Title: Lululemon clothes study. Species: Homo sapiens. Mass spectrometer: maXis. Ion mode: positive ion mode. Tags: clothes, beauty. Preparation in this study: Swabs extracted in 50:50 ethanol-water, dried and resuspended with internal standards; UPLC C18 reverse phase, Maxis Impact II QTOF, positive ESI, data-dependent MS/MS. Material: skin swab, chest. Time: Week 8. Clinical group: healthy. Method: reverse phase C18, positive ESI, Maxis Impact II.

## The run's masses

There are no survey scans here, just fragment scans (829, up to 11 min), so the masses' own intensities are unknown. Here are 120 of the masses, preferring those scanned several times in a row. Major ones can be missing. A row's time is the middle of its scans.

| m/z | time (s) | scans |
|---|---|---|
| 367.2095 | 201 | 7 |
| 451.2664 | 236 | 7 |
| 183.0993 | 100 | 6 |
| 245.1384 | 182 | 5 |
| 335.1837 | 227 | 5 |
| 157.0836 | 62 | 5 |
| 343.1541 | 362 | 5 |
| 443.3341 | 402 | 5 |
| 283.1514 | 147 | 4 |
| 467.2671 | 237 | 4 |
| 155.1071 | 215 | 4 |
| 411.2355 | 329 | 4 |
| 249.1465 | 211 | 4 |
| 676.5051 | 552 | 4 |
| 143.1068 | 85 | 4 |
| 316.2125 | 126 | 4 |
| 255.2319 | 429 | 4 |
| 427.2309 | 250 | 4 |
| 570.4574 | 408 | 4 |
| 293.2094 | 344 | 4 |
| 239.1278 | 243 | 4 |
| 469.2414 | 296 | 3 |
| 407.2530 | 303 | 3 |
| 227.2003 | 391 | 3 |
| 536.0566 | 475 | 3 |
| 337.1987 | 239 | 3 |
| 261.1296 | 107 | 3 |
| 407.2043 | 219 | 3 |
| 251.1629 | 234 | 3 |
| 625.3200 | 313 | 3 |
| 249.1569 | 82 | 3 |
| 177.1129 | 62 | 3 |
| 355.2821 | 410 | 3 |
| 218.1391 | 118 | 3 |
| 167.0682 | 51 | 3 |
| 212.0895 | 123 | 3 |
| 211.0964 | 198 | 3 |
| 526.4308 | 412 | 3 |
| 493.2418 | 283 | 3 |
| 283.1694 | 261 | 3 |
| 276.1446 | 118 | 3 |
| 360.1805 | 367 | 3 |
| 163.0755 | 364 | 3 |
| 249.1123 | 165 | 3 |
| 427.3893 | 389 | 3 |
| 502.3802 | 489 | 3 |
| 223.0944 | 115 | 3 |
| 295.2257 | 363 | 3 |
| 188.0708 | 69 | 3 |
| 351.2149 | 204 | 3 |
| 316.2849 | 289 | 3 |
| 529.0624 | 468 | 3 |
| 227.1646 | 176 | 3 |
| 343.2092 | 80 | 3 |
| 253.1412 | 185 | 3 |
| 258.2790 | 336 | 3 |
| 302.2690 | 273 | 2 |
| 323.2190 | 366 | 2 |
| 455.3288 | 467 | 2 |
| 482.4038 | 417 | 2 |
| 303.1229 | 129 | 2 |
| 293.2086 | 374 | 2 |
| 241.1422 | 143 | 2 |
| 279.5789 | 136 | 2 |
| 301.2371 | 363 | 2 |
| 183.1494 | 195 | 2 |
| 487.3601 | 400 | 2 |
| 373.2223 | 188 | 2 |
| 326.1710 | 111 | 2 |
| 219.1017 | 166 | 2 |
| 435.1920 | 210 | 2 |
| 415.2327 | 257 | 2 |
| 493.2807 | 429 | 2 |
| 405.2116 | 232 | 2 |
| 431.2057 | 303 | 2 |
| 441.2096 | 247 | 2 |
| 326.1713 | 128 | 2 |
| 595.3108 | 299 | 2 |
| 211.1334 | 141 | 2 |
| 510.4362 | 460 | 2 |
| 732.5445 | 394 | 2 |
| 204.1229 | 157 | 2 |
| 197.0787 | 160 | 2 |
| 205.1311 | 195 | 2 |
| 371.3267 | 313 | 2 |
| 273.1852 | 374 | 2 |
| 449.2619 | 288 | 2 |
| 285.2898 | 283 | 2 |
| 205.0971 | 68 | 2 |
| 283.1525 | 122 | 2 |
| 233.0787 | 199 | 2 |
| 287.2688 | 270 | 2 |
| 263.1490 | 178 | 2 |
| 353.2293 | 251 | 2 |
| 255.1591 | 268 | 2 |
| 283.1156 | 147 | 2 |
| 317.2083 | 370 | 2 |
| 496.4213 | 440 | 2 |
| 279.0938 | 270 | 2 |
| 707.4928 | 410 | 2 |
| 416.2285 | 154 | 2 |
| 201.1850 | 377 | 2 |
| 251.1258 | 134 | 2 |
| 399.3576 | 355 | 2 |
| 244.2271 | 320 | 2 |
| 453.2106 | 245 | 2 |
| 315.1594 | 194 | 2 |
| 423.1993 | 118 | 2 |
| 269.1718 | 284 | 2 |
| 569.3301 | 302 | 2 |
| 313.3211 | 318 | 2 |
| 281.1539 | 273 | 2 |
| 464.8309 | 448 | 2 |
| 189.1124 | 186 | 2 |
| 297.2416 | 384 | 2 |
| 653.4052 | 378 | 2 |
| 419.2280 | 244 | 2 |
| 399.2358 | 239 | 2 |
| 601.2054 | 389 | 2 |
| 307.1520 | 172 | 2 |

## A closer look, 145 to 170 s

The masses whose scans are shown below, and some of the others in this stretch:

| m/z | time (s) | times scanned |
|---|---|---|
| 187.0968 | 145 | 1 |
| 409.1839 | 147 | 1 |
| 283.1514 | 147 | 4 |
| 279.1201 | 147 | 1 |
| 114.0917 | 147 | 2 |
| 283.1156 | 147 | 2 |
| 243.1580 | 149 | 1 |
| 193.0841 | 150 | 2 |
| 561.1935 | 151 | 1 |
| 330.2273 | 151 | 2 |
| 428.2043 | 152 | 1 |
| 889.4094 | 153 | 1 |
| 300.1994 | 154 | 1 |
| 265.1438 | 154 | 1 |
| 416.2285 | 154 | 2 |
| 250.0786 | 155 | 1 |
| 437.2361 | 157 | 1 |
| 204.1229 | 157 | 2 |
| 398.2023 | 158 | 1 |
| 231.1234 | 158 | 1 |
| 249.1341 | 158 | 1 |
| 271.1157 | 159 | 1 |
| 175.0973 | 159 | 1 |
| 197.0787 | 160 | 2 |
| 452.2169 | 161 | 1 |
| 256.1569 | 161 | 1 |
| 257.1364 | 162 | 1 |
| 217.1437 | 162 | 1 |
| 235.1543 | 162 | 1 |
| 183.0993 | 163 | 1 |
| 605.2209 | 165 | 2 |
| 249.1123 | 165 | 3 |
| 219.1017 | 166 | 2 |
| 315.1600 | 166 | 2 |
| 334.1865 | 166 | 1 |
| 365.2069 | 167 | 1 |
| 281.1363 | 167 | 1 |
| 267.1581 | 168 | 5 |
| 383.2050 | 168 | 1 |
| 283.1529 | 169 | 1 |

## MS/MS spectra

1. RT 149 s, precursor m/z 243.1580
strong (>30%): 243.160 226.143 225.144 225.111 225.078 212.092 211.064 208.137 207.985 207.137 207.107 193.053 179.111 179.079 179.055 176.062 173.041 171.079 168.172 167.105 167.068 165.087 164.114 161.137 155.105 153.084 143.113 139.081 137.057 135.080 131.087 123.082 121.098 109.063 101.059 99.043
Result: Best ion formula, uncertain: C13H23O4+. A better scan would help confirm this. Some main peaks are unassigned, so the spectrum may be mixed.

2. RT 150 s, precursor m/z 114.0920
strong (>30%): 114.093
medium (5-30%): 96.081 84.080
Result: Likely formula C6H11NO ([M+H]+, ion C6H12NO+). A better scan would help confirm this.
Peaks:
114.093 C6H12NO+ precursor
96.081 C6H10N+
84.080 C5H10N+

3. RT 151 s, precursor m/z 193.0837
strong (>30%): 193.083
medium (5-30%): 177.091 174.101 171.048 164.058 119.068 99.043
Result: Best ion formula, uncertain: C9H14NaO3+. A better scan would help confirm this.

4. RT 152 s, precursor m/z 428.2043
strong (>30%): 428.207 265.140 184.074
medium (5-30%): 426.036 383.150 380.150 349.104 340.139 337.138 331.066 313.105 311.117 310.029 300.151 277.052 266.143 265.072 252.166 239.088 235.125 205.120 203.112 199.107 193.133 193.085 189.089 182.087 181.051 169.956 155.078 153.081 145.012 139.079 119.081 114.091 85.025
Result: A weak lead: LPC 9:1;O2, C17H34NO9P, [M+H]+. A better scan would help confirm this.
Peaks:
428.207 C17H35NO9P+ precursor
383.150 C15H28O9P+
380.150 C15H27NO8P+
313.105 C11H22O8P+
205.120 C13H17O2+
193.085 C11H13O3+
189.089 C12H13O2+
181.051 C9H9O4+
145.012 C5H5O5+
114.091 C6H12NO+

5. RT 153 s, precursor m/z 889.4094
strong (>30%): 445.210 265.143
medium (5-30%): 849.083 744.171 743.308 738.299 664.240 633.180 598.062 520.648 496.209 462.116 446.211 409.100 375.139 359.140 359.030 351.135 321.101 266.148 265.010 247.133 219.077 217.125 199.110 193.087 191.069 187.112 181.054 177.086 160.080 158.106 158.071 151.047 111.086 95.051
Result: Best ion formula, uncertain: C42H65O20+. This ion alone may not settle the call.
Peaks:
743.308 C35H51O17+
633.180 C23H37O20+
445.210 C21H33O10+
375.139 C27H19O2+
359.140 C27H19O+
351.135 C25H19O2+
265.143 C15H21O4+
247.133 C15H19O3+
217.125 C14H17O2+
199.110 C14H15O+
193.087 C11H13O3+
191.069 C11H11O3+
187.112 C13H15O+

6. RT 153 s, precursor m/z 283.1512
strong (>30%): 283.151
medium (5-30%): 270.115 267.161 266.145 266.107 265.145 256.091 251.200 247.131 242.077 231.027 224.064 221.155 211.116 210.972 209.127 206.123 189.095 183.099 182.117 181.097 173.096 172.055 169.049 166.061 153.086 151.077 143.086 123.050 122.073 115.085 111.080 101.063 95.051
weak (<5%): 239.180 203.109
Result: Best ion formula, uncertain: C15H23O5+. A better scan would help confirm this.

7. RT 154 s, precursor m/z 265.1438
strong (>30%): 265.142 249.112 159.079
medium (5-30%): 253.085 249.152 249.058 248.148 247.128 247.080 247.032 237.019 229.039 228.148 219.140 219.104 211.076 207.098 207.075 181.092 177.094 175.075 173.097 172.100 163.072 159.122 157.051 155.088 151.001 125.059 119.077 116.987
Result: Best ion formula, uncertain: C15H21O4+. Some main peaks are unassigned, so the spectrum may be mixed.

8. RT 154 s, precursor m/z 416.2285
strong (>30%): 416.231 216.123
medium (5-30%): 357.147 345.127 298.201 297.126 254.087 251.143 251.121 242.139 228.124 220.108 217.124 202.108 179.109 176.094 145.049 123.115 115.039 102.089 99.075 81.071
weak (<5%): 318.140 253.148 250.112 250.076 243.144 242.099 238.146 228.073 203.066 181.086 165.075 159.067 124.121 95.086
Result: Likely formula C20H33NO8 ([M+H]+, ion C20H34NO8+). A better scan would help confirm this.
Candidates for C20H33NO8 [M+H]+, with the chance of each:
0.16 COC(=O)CCC(=O)OCCN1C(C)(C)CC(OC(=O)CCC(=O)O)CC1(C)C (in silico)
0.84 none of these
Peaks:
416.231 C20H34NO8+ precursor
298.201 C16H28NO4+
254.087 C8H16NO8+
251.143 C18H19O+
242.139 C12H20NO4+
238.146 C13H20NO3+
228.124 C11H18NO4+
228.073 C6H14NO8+
216.123 C10H18NO4+
202.108 C9H16NO4+
181.086 C10H13O3+
179.109 C11H15O2+
176.094 C7H14NO4+
165.075 C6H13O5+
145.049 C6H9O4+
123.115 C9H15+
115.039 C5H7O3+
95.086 C7H11+
81.071 C6H9+

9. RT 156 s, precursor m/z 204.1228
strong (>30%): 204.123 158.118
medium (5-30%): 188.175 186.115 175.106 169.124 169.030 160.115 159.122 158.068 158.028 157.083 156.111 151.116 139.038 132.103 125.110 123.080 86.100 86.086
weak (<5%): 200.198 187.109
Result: Composition C9H18NO4+; not identified further. Class: Carboxylic acids and derivatives. A better scan would help confirm this.
Peaks:
204.123 C9H18NO4+ precursor
158.118 C8H16NO2+
132.103 C6H14NO2+
123.080 C8H11O+

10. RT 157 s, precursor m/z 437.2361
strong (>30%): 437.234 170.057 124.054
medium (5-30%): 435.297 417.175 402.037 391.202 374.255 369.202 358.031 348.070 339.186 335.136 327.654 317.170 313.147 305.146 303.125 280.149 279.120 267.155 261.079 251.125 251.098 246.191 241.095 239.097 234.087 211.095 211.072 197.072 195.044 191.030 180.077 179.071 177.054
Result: Best ion formula, uncertain: C18H38NaO10+. This ion alone may not settle the call.

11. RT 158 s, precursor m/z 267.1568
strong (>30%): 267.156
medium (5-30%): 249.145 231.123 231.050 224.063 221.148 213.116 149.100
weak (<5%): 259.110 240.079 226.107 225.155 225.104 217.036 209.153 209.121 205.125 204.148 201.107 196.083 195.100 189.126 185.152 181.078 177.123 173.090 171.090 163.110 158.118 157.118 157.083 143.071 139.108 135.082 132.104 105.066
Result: Best ion formula, uncertain: C15H23O4+. A better scan would help confirm this.

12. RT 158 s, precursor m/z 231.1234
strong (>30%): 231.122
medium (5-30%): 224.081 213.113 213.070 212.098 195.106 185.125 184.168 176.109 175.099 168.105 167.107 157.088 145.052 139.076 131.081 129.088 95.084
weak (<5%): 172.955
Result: Best ion formula, uncertain: C11H19O5+. A better scan would help confirm this.

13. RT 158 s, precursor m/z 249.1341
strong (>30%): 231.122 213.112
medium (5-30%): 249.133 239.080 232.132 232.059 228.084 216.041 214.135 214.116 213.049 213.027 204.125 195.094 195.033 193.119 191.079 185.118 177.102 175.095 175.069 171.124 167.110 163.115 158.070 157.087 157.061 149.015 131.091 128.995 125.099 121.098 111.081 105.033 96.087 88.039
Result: A weak lead: MG 8:1;O2, C11H20O6, [M+H]+. A better scan would help confirm this.
Peaks:
249.133 C11H21O6+ precursor
231.122 C11H19O5+
213.112 C11H17O4+
185.118 C10H17O3+
175.095 C8H15O4+
157.087 C8H13O3+
111.081 C7H11O+
105.033 C7H5O+

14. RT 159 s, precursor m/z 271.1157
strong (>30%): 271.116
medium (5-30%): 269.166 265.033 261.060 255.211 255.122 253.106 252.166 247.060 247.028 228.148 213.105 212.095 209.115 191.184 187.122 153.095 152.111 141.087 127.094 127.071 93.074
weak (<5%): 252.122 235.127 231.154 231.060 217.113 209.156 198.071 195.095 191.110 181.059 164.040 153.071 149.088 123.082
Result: Appears at about the same time as scan 13, and the two masses fit one molecule, C11H20O6, as [M+H]+ there and [M+Na]+ here. That would make the ion C11H20NaO6+.

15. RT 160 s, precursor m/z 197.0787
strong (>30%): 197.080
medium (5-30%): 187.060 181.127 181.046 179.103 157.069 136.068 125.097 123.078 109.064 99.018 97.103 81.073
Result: Composition C8H14NaO4+; not identified further. This ion alone may not settle the call.

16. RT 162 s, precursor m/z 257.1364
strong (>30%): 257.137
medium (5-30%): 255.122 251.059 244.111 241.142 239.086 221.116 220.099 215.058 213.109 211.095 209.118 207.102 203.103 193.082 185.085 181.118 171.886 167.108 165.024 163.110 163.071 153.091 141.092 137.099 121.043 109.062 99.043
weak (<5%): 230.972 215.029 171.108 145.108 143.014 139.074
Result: Best ion formula, uncertain: C11H22NaO5+. This ion alone may not settle the call.

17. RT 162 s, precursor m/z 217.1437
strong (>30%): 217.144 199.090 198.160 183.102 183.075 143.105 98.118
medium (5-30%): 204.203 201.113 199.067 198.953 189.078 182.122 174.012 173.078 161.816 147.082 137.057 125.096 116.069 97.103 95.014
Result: Composition C11H21O4+; not identified further. This ion alone may not settle the call. Some main peaks are unassigned, so the spectrum may be mixed.

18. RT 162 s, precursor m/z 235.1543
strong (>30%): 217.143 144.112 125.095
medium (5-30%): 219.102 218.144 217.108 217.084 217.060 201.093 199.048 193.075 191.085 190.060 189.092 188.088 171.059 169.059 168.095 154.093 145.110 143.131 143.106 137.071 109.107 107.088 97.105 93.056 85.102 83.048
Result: Composition C11H23O5+; not identified further. A better scan would help confirm this.

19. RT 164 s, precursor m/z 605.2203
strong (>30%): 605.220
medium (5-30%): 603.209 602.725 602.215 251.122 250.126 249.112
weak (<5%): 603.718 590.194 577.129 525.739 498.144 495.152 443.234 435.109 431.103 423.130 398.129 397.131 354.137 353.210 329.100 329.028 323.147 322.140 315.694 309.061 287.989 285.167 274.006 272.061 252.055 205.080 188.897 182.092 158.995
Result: Best ion formula, uncertain: C28H38NaO13+. A better scan would help confirm this.

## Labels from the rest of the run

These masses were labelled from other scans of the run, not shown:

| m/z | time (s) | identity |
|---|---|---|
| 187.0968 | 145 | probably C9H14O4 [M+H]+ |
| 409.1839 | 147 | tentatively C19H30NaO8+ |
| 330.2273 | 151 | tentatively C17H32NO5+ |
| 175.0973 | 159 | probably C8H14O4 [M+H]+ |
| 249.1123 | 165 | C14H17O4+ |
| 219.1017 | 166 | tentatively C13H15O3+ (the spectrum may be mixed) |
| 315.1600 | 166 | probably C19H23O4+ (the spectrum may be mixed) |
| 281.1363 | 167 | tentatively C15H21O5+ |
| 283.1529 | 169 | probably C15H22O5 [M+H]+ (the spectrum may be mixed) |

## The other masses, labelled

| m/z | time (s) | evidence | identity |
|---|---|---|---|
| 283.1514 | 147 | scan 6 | tentatively C15H23O5+ |
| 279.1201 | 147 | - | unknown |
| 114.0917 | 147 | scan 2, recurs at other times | probably C6H11NO [M+H]+ (perhaps background, or a peak's tail) |
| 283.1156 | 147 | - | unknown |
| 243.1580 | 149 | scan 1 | tentatively C13H23O4+ (the spectrum may be mixed) |
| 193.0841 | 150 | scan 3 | tentatively C9H14NaO3+ |
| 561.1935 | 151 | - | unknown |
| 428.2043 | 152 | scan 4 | tentatively LPC 9:1;O2, C17H34NO9P [M+H]+ |
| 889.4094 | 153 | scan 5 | tentatively C42H65O20+ |
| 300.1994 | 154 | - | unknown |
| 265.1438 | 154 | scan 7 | tentatively C15H21O4+ (the spectrum may be mixed) |
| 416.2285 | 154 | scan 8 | probably C20H33NO8 [M+H]+ |
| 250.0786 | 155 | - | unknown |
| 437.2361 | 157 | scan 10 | tentatively C18H38NaO10+ |
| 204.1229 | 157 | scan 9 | probably C9H18NO4+ |
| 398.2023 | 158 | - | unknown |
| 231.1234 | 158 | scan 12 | tentatively C11H19O5+ |
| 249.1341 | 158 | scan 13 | tentatively MG 8:1;O2, C11H20O6 [M+H]+ |
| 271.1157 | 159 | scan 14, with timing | probably [M+Na]+ of the molecule that gives 249.1341 (tentatively MG 8:1;O2) |
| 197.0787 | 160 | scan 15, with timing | probably [M+Na]+ of the molecule that gives 175.0973 (C8H14O4) |
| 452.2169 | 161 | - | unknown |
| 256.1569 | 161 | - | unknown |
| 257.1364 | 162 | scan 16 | tentatively C11H22NaO5+ |
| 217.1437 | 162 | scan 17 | probably C11H21O4+ (the spectrum may be mixed) |
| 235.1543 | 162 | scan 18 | probably C11H23O5+ |
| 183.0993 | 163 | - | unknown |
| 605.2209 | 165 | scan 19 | tentatively C28H38NaO13+ |
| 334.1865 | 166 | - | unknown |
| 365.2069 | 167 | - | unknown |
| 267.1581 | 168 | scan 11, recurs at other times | tentatively C15H23O4+ (perhaps background, or a peak's tail) |
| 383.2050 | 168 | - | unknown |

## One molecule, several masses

- At 158 s, 2 masses probably come from one molecule, tentatively MG 8:1;O2 (C11H20O6): 249.1341 [M+H]+ and 271.1157 [M+Na]+.
- At 159 s, 2 masses probably come from one molecule, C8H14O4: 175.0973 [M+H]+ and 197.0787 [M+Na]+.